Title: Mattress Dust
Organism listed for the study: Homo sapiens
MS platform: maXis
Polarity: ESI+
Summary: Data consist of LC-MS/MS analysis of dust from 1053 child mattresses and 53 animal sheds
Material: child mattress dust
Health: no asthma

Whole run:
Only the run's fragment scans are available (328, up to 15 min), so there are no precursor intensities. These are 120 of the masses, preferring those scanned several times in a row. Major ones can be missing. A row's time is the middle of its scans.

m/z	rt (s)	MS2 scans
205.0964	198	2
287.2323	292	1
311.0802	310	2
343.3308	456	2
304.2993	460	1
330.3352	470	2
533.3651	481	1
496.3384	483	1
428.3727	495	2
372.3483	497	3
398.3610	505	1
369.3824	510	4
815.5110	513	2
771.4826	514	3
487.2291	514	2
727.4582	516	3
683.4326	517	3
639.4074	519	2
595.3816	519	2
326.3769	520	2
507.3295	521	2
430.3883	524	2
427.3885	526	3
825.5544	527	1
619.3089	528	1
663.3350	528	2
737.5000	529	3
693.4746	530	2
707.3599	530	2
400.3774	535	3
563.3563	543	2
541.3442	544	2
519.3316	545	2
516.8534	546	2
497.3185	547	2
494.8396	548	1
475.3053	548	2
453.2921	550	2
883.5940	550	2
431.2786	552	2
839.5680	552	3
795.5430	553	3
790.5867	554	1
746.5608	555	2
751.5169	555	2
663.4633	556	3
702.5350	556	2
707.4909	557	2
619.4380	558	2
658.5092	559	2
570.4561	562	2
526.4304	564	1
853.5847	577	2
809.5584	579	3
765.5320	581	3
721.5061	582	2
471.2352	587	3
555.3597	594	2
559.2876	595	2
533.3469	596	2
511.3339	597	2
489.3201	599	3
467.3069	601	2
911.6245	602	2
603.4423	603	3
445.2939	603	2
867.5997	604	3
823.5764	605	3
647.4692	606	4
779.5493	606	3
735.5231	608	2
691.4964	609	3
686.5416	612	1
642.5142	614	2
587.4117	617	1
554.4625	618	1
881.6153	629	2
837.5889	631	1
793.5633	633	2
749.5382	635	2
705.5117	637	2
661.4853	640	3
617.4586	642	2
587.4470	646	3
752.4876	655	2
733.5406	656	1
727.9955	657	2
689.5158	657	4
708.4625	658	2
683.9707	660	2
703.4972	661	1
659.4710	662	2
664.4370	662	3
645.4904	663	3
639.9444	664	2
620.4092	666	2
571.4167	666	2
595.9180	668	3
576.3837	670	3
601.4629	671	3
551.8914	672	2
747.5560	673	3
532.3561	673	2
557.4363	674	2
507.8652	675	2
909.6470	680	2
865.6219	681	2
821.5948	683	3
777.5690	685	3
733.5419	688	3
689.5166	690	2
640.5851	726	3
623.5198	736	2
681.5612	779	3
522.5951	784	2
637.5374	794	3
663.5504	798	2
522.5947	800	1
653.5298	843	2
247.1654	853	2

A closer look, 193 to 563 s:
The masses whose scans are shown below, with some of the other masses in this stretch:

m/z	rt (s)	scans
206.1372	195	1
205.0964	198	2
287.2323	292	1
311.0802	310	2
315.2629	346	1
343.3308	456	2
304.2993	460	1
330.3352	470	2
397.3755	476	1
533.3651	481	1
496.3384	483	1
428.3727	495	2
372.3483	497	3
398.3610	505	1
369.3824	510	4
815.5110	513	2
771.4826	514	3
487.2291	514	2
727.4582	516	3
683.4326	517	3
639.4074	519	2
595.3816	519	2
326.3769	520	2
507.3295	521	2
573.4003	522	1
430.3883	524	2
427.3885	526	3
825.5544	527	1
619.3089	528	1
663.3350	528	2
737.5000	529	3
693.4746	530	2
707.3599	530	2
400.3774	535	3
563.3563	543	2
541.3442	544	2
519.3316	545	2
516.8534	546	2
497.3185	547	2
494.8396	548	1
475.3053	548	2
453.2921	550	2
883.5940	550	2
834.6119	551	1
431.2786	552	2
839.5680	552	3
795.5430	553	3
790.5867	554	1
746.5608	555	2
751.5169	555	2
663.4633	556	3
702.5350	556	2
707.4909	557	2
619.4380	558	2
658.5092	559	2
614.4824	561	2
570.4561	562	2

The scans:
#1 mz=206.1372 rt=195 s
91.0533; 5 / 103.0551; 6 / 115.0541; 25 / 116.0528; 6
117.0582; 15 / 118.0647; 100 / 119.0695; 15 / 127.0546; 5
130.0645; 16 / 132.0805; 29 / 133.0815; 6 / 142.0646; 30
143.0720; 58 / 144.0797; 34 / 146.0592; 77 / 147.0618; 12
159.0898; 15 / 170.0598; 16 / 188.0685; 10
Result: Ion formula probably C9H20NO4+. The call may need more than this one scan.

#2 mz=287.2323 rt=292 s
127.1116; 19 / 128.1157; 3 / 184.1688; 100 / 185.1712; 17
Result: Likely carboxymethyl-dimethyl-[3-(octanoylamino)propyl]azanium, CCCCCCCC(=O)NCCC[N+](C)(C)CC(=O)[O-] (C15H30N2O3, [M+H]+).
Peak assignments: 184.1688 C11H22NO+ (piece *CCCNC(=O)CCCCCCC); 127.1116 C8H15O+ (piece *C(=O)CCCCCCC)
Candidates for C15H30N2O3 [M+H]+, with the chance of each: carboxymethyl-dimethyl-[3-(octanoylamino)propyl]azanium, CCCCCCCC(=O)NCCC[N+](C)(C)CC(=O)[O-]: 82%; none of these: 18%

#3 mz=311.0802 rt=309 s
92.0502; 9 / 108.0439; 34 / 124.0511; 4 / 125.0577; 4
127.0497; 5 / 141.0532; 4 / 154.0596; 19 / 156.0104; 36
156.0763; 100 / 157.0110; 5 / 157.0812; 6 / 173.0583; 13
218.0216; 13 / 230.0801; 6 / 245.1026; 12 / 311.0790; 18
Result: Likely Sulfadimethoxine, COc1cc(NS(=O)(=O)c2ccc(N)cc2)nc(OC)n1 (C12H14N4O4S, [M+H]+).
Peak assignments: 311.0790 precursor; 245.1026 C12H13N4O2+ loss of H2O2S; 156.0763 C6H10N3O2+ (piece *Nc1cc(OC)nc(OC)n1); 156.0104 C6H6NO2S+ (piece *S(=O)(=O)c1ccc(N)cc1); 154.0596 C6H8N3O2+ (piece *Nc1cc(OC)nc(OC)n1); 127.0497 C5H7N2O2+ loss of C7H8N2O2S; 124.0511 C5H6N3O+ loss of C7H9NO3S; 108.0439 C6H6NO+; 92.0502 C6H6N+ (piece *c1ccc(N)cc1)
Candidates for C12H14N4O4S [M+H]+, with the chance of each: Sulfadimethoxine, COc1cc(NS(=O)(=O)c2ccc(N)cc2)nc(OC)n1: 78%; sulphamoprine, COc1cc(OC)nc(NS(=O)(=O)c2ccc(N)cc2)n1: 9%; Sulfadoxine, COc1ncnc(NS(=O)(=O)c2ccc(N)cc2)c1OC: 5%; none of these: 8%

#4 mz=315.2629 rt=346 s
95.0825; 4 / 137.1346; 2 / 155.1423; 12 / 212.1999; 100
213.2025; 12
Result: Tentatively 2-[3-(decanoylamino)propyl-dimethylazaniumyl]acetate, CCCCCCCCCC(=O)NCCC[N+](C)(C)CC(=O)[O-] (C17H34N2O3, [M+H]+).
Peak assignments: 212.1999 C13H26NO+ loss of C4H9NO2; 155.1423 C10H19O+ loss of C7H16N2O2
Candidates for C17H34N2O3 [M+H]+, with the chance of each: 2-[3-(decanoylamino)propyl-dimethylazaniumyl]acetate, CCCCCCCCCC(=O)NCCC[N+](C)(C)CC(=O)[O-]: 54%; none of these: 46%

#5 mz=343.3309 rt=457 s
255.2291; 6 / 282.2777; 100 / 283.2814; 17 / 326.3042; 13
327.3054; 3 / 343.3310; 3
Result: Likely formula C20H42N2O2 ([M+H]+, ion C20H43N2O2+).
Peak assignments: 343.3310 precursor; 326.3042 C20H40NO2+ loss of NH3; 282.2777 C18H36NO+ loss of C2H7NO; 255.2291 C16H31O2+ loss of C4H12N2

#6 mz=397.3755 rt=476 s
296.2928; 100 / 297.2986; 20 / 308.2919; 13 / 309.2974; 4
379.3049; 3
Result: Ion formula probably C24H49N2O2+. This ion alone may not settle the call.
Peak assignments: 308.2919 C20H38NO+ loss of C4H11NO; 296.2928 C19H38NO+ loss of C5H11NO

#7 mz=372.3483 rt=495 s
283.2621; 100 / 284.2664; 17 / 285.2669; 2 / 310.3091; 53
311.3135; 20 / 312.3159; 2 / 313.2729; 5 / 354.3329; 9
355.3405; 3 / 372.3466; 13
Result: Likely formula C22H45NO3 ([M+H]+, ion C22H46NO3+).
Peak assignments: 372.3466 precursor; 354.3329 C22H44NO2+ loss of H2O; 313.2729 C19H37O3+ loss of C3H9N; 310.3091 C20H40NO+ loss of C2H6O2; 283.2621 C18H35O2+ loss of C4H11NO
Candidates for C22H46NO3 [M]+, with the chance of each: 2-hexadecanoyloxyethyl-(2-hydroxyethyl)-dimethylazanium, CCCCCCCCCCCCCCCC(=O)OCC[N+](C)(C)CCO: 11%; none of these: 89%

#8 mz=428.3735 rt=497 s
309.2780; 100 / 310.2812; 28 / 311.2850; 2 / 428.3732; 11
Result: Tentatively CCCCCCCCC=CCCCCCCCC(=O)OCC[N+](C)(CCO)CCO or a related isomer (C25H50NO4, [M]+).
Peak assignments: 428.3732 precursor; 309.2780 C20H37O2+ loss of C5H13NO2

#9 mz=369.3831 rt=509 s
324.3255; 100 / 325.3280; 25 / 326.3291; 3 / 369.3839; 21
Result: [M+H]+ of C23H48N2O; probably Stearamidopropyl dimethylamine, CCCCCCCCCCCCCCCCCC(=O)NCCCN(C)C or a near isomer. Likely class: Fatty Acyls.
Peak assignments: 369.3839 precursor; 324.3255 C21H42NO+ loss of C2H7N

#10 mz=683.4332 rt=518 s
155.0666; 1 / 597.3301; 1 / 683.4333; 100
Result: Likely formula C35H64O11 ([M+Na]+, ion C35H64NaO11+). This ion alone may not settle the call.
Peak assignments: 683.4333 precursor; 597.3301 C29H50NaO11+ loss of C6H14; 155.0666 C6H12NaO3+

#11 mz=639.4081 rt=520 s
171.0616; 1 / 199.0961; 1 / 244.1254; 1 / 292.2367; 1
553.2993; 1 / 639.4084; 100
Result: Ion formula probably C35H59O10+.
Peak assignments: 639.4084 precursor; 553.2993 C29H45O10+ loss of C6H14; 199.0961 C10H15O4+

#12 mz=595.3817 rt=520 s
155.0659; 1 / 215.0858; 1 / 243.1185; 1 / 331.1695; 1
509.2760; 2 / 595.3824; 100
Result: Ion formula probably C33H55O9+.
Peak assignments: 595.3824 precursor; 509.2760 C27H41O9+ loss of C6H14; 243.1185 C19H15+; 215.0858 C17H11+
Candidates for C33H54O9 [M+H]+, with the chance of each: CC(C)CCC(O)C(C)C1C(OC2OC(CO)C(O)C(O)C2O)CC2C3CC=C4CC(O)CCC4(C)C3CC(=O)C21C: 20%; none of these: 80%

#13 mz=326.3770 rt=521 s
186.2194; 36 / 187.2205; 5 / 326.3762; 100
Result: [M]+ of C22H48N: Didecyl-dimethylammonium, CCCCCCCCCC[N+](C)(C)CCCCCCCCCC, or an isomer much like it.
Peak assignments: 326.3762 precursor; 186.2194 C12H28N+ loss of C10H20

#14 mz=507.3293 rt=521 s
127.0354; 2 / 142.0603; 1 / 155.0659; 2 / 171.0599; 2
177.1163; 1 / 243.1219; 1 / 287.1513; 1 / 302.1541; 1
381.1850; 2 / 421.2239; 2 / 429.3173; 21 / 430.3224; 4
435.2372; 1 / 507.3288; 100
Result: Ion formula C29H47O7+; adduct and structure open. A better scan would help confirm this.

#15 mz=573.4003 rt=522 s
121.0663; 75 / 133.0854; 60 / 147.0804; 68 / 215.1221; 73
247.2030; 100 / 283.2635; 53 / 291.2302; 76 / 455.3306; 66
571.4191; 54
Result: Tentatively CCCCCCCCCc1ccc(OCCOCCOCCOCCOCCOCCOCCOCCO)cc1 (C31H56O9, [M+H]+).
Peak assignments: 291.2302 C19H31O2+; 283.2635 C18H35O2+; 247.2030 C17H27O+; 147.0804 C10H11O+; 121.0663 C8H9O+
Candidates for C31H56O9 [M+H]+, with the chance of each: CCCCCCCCCc1ccc(OCCOCCOCCOCCOCCOCCOCCOCCO)cc1: 54%; none of these: 46%

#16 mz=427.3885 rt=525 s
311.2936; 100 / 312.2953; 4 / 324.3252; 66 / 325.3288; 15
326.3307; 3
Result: Tentatively carboxymethyl-dimethyl-[3-(octadecanoylamino)propyl]azanium, CCCCCCCCCCCCCCCCCC(=O)NCCC[N+](C)(C)CC(=O)[O-] or a related isomer (C25H50N2O3, [M+H]+).
Peak assignments: 324.3252 C21H42NO+ loss of C4H9NO2; 311.2936 C20H39O2+ loss of C5H12N2O

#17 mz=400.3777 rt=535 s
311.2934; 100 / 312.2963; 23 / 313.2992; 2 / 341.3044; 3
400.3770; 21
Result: Tentatively 2-hydroxyethyl-dimethyl-(2-octadecanoyloxyethyl)azanium, CCCCCCCCCCCCCCCCCC(=O)OCC[N+](C)(C)CCO or a related isomer (C24H50NO3, [M]+).
Peak assignments: 400.3770 precursor; 311.2934 C20H39O2+ loss of C4H11NO

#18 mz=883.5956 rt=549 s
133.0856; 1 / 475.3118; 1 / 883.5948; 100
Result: Ion formula probably C43H88NaO16+. This ion alone may not settle the call.
Peak assignments: 883.5948 precursor; 133.0856 C6H13O3+

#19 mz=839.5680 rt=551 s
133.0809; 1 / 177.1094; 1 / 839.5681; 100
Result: Ion formula probably C41H84NaO15+. This ion alone may not settle the call.

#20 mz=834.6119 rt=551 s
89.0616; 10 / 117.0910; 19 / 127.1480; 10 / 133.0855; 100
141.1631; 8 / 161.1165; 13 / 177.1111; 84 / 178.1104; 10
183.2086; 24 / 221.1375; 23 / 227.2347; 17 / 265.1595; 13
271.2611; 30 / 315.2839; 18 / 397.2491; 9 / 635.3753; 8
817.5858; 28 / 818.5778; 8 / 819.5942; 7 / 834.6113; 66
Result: Ion formula probably C41H88NO15+.
Peak assignments: 834.6113 precursor; 818.5778 C40H84NO15+ loss of CH4; 817.5858 C41H85O15+ loss of NH3; 397.2491 C29H33O+; 271.2611 C17H35O2+; 265.1595 C19H21O+; 227.2347 C15H31O+; 221.1375 C10H21O5+; 183.2086 C13H27+; 161.1165 C8H17O3+; 141.1631 C10H21+; 133.0855 C6H13O3+; 127.1480 C9H19+; 117.0910 C6H13O2+
Candidates for C41H84O15 [M+NH4]+, with the chance of each: CCCCCCCCCCCCCOCCOCCOCCOCCOCCOCCOCCOCCOCCOCCOCCOCCOCCOCCO: 33%; CC(C)CCCCCCCCCCOCCOCCOCCOCCOCCOCCOCCOCCOCCOCCOCCOCCOCCOCCO: 8%; none of these: 59%

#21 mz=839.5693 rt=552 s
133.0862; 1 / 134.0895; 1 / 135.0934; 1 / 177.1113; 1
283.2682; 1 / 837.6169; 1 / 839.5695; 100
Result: Ion formula probably C41H84NaO15+. This ion alone may not settle the call.

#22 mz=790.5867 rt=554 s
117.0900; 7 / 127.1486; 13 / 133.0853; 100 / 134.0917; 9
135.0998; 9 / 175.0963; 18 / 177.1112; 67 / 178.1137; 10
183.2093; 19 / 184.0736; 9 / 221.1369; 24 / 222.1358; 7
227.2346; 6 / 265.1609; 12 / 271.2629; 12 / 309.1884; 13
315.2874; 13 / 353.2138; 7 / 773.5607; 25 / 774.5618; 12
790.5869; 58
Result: Ion formula probably C39H84NO14+.
Peak assignments: 790.5869 precursor; 773.5607 C39H81O14+ loss of NH3; 315.2874 C19H39O3+; 271.2629 C17H35O2+; 265.1609 C19H21O+; 227.2346 C15H31O+; 222.1358 C9H20NO5+; 221.1369 C10H21O5+; 183.2093 C13H27+; 175.0963 C8H15O4+; 135.0998 C6H15O3+; 133.0853 C6H13O3+; 127.1486 C9H19+; 117.0900 C6H13O2+
Candidates for C39H80O14 [M+NH4]+, with the chance of each: CCCCCCCCCCCCCOCCOCCOCCOCCOCCOCCOCCOCCOCCOCCOCCOCCOCCO: 22%; CC(C)CCCCCCCCCCOCCOCCOCCOCCOCCOCCOCCOCCOCCOCCOCCOCCOCCO: 4%; none of these: 74%

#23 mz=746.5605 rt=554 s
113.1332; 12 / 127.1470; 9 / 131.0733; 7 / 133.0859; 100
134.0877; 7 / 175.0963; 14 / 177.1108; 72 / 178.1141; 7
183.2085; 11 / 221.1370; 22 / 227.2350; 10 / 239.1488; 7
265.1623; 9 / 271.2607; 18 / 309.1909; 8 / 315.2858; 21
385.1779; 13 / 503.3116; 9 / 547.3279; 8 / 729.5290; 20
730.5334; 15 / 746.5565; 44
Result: Ion formula probably C37H80NO13+.
Peak assignments: 746.5565 precursor; 730.5334 C36H76NO13+ loss of CH4; 729.5290 C37H77O13+ loss of NH3; 547.3279 C24H51O13+ loss of C13H29N; 503.3116 C22H47O12+; 315.2858 C19H39O3+; 309.1909 C14H29O7+; 271.2607 C17H35O2+; 265.1623 C12H25O6+; 239.1488 C10H23O6+; 227.2350 C15H31O+; 221.1370 C10H21O5+; 183.2085 C13H27+; 175.0963 C8H15O4+; 133.0859 C6H13O3+; 127.1470 C9H19+; 113.1332 C8H17+
Candidates for C37H76O13 [M+NH4]+, with the chance of each: CCCCCCCCCCCCCOCCOCCOCCOCCOCCOCCOCCOCCOCCOCCOCCOCCO: 28%; CC(C)CCCCCCCCCCOCCOCCOCCOCCOCCOCCOCCOCCOCCOCCOCCOCCO: 4%; CCCCCCC(CCCCC)COCCOCCOCCOCCOCCOCCOCCOCCOCCOCCOCCOCCO: 3%; none of these: 65%

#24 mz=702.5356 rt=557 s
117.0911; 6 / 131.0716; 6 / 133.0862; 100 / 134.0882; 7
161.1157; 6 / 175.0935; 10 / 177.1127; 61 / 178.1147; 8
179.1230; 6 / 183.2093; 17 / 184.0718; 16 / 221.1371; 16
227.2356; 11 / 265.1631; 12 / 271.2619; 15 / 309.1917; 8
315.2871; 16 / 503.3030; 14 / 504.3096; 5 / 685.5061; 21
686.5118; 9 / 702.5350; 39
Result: Likely formula C35H72O12 ([M+NH4]+, ion C35H76NO12+). Likely class: Organooxygen compounds.
Peak assignments: 702.5350 precursor; 685.5061 C35H73O12+ loss of NH3; 503.3030 C22H47O12+ loss of C13H29N; 315.2871 C19H39O3+; 309.1917 C14H29O7+; 271.2619 C17H35O2+; 265.1631 C12H25O6+; 227.2356 C15H31O+; 221.1371 C10H21O5+; 183.2093 C13H27+; 161.1157 C8H17O3+; 133.0862 C6H13O3+; 131.0716 C6H11O3+; 117.0911 C6H13O2+
Candidates for C35H72O12 [M+NH4]+, with the chance of each: CCCCCCCCCCCCCOCCOCCOCCOCCOCCOCCOCCOCCOCCOCCOCCO: 32%; CC(C)CCCCCCCCCCOCCOCCOCCOCCOCCOCCOCCOCCOCCOCCOCCO: 4%; none of these: 64%

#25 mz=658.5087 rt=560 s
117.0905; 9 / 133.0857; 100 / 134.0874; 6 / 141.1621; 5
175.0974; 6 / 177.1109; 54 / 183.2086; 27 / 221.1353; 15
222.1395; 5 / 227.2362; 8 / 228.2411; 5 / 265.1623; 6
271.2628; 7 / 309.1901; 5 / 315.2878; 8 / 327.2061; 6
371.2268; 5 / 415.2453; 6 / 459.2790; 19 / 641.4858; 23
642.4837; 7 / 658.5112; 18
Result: Tentatively C13-Alcohol-10-ethoxylate, CCCCCCCCCCCCCOCCOCCOCCOCCOCCOCCOCCOCCOCCOCCO or a related isomer (C33H68O11, [M+NH4]+).
Peak assignments: 658.5112 precursor; 642.4837 C32H68NO11+ loss of CH4; 641.4858 C33H69O11+ loss of NH3; 459.2790 C20H43O11+ loss of C13H29N; 371.2268 C16H35O9+; 315.2878 C19H39O3+; 309.1901 C14H29O7+; 271.2628 C17H35O2+; 265.1623 C12H25O6+; 227.2362 C15H31O+; 183.2086 C13H27+; 175.0974 C8H15O4+; 141.1621 C10H21+; 133.0857 C6H13O3+; 117.0905 C6H13O2+
Candidates for C33H68O11 [M+NH4]+, with the chance of each: C13-Alcohol-10-ethoxylate, CCCCCCCCCCCCCOCCOCCOCCOCCOCCOCCOCCOCCOCCOCCO: 41%; CC(C)CCCCCCCCCCOCCOCCOCCOCCOCCOCCOCCOCCOCCOCCO: 4%; none of these: 55%

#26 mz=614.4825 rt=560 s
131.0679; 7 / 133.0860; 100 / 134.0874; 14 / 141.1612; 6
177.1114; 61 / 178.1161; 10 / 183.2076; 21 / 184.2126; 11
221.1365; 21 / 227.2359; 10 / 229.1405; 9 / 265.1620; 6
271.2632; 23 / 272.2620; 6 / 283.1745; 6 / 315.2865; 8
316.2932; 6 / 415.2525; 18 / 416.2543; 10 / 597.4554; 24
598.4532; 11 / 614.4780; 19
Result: Tentatively CCCCCCCCCCCCCOCCOCCOCCOCCOCCOCCOCCOCCOCCO or a related isomer (C31H64O10, [M+NH4]+). Likely class: Organooxygen compounds.
Peak assignments: 614.4780 precursor; 598.4532 C30H64NO10+ loss of CH4; 597.4554 C31H65O10+ loss of NH3; 415.2525 C18H39O10+ loss of C13H29N; 315.2865 C19H39O3+; 283.1745 C12H27O7+; 271.2632 C17H35O2+; 265.1620 C12H25O6+; 227.2359 C15H31O+; 221.1365 C10H21O5+; 133.0860 C6H13O3+
Candidates for C31H64O10 [M+NH4]+, with the chance of each: CCCCCCCCCCCCCOCCOCCOCCOCCOCCOCCOCCOCCOCCO: 37%; CC(C)CCCCCCCCCCOCCOCCOCCOCCOCCOCCOCCOCCOCCO: 6%; CCCCCCCCCCC(C)COCCOCCOCCOCCOCCOCCOCCOCCOCCO: 4%; none of these: 53%

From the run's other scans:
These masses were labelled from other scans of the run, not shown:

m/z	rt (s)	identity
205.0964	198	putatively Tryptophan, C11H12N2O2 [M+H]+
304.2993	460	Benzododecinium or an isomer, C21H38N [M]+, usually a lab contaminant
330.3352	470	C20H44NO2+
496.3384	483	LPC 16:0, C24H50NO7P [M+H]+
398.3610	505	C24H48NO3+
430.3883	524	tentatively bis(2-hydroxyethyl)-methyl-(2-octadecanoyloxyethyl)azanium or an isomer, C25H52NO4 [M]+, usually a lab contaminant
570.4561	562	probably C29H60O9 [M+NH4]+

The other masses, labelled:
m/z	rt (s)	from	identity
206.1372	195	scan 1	tentatively C9H20NO4+
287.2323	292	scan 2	likely carboxymethyl-dimethyl-[3-(octanoylamino)propyl]azanium, C15H30N2O3 [M+H]+, usually a lab contaminant
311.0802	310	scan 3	likely Sulfadimethoxine, C12H14N4O4S [M+H]+, often an added standard
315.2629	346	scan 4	tentatively 2-[3-(decanoylamino)propyl-dimethylazaniumyl]acetate, C17H34N2O3 [M+H]+, usually a lab contaminant
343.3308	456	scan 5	probably C20H42N2O2 [M+H]+
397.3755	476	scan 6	tentatively C24H49N2O2+
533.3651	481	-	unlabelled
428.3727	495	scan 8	tentatively CCCCCCCCC=CCCCCCCCC(=O)OCC[N+](C)(CCO)CCO or an isomer, C25H50NO4 [M]+, usually a lab contaminant
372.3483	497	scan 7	probably C22H45NO3 [M+H]+
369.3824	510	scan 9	likely Stearamidopropyl dimethylamine or an isomer, C23H48N2O [M+H]+, usually a lab contaminant
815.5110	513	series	likely a PEG-type polymer or detergent, one of a series with steps of C2H4O
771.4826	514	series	likely a PEG-type polymer or detergent, one of a series with steps of C2H4O
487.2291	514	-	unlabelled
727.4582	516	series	likely a PEG-type polymer or detergent, one of a series with steps of C2H4O
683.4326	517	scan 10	probably C35H64O11 [M+Na]+, in a PEG-type series, so probably a contaminant
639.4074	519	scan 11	tentatively C35H59O10+, in a PEG-type series, so probably a contaminant
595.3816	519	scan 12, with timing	tentatively C33H55O9+, though it may just be [M+Na]+ of the molecule that gives 573.4003 (tentatively CCCCCCCCCc1ccc(OCCOCCOCCOCCOCCOCCOCCOCCO)cc1), usually a lab contaminant
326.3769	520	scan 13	Didecyl-dimethylammonium or an isomer, C22H48N [M]+, usually a lab contaminant
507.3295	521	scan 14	probably C29H47O7+
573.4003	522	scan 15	tentatively CCCCCCCCCc1ccc(OCCOCCOCCOCCOCCOCCOCCOCCO)cc1, C31H56O9 [M+H]+, usually a lab contaminant
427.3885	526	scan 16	tentatively carboxymethyl-dimethyl-[3-(octadecanoylamino)propyl]azanium or an isomer, C25H50N2O3 [M+H]+, usually a lab contaminant
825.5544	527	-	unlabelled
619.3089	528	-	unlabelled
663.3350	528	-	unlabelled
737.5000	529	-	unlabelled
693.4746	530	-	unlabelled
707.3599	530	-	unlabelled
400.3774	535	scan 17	tentatively 2-hydroxyethyl-dimethyl-(2-octadecanoyloxyethyl)azanium or an isomer, C24H50NO3 [M]+, usually a lab contaminant
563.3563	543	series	likely a PEG-type polymer or detergent, one of a series with steps of C2H4O
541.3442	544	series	likely a PEG-type polymer or detergent, one of a series with steps of C2H4O
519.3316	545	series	likely a PEG-type polymer or detergent, one of a series with steps of C2H4O
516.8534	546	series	likely a PEG-type polymer or detergent, one of a series with steps of C2H4O
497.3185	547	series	likely a PEG-type polymer or detergent, one of a series with steps of C2H4O
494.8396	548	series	likely a PEG-type polymer or detergent, one of a series with steps of C2H4O
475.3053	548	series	likely a PEG-type polymer or detergent, one of a series with steps of C2H4O
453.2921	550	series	likely a PEG-type polymer or detergent, one of a series with steps of C2H4O
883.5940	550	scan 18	tentatively C43H88NaO16+, in a PEG-type series, so probably a contaminant
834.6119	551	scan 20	tentatively C41H88NO15+
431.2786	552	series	likely a PEG-type polymer or detergent, one of a series with steps of C2H4O
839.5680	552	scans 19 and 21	tentatively C41H84NaO15+, in a PEG-type series, so probably a contaminant
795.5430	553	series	likely a PEG-type polymer or detergent, one of a series with steps of C2H4O
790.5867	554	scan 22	tentatively C39H84NO14+
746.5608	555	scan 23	tentatively C37H80NO13+
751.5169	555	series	likely a PEG-type polymer or detergent, one of a series with steps of C2H4O
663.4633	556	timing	probably [M+Na]+ of the molecule that gives 658.5092 (tentatively C13-Alcohol-10-ethoxylate or an isomer), usually a lab contaminant
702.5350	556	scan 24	probably C35H72O12 [M+NH4]+
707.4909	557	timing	probably [M+Na]+ of the molecule that gives 702.5350 (C35H72O12)
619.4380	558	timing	probably [M+Na]+ of the molecule that gives 614.4824 (tentatively CCCCCCCCCCCCCOCCOCCOCCOCCOCCOCCOCCOCCOCCO or an isomer), usually a lab contaminant
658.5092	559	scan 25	tentatively C13-Alcohol-10-ethoxylate or an isomer, C33H68O11 [M+NH4]+, usually a lab contaminant
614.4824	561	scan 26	tentatively CCCCCCCCCCCCCOCCOCCOCCOCCOCCOCCOCCOCCOCCO or an isomer, C31H64O10 [M+NH4]+, usually a lab contaminant

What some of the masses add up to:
- At 556 s, 2 masses probably come from one molecule, C35H72O12: 702.5350 [M+NH4]+ and 707.4909 [M+Na]+.
- At 559 s, 2 masses probably come from one molecule, tentatively C13-Alcohol-10-ethoxylate or an isomer (C33H68O11), usually a lab contaminant: 658.5092 [M+NH4]+ and 663.4633 [M+Na]+.
- At 561 s, 2 masses probably come from one molecule, tentatively CCCCCCCCCCCCCOCCOCCOCCOCCOCCOCCOCCOCCOCCO or an isomer (C31H64O10), usually a lab contaminant: 614.4824 [M+NH4]+ and 619.4380 [M+Na]+.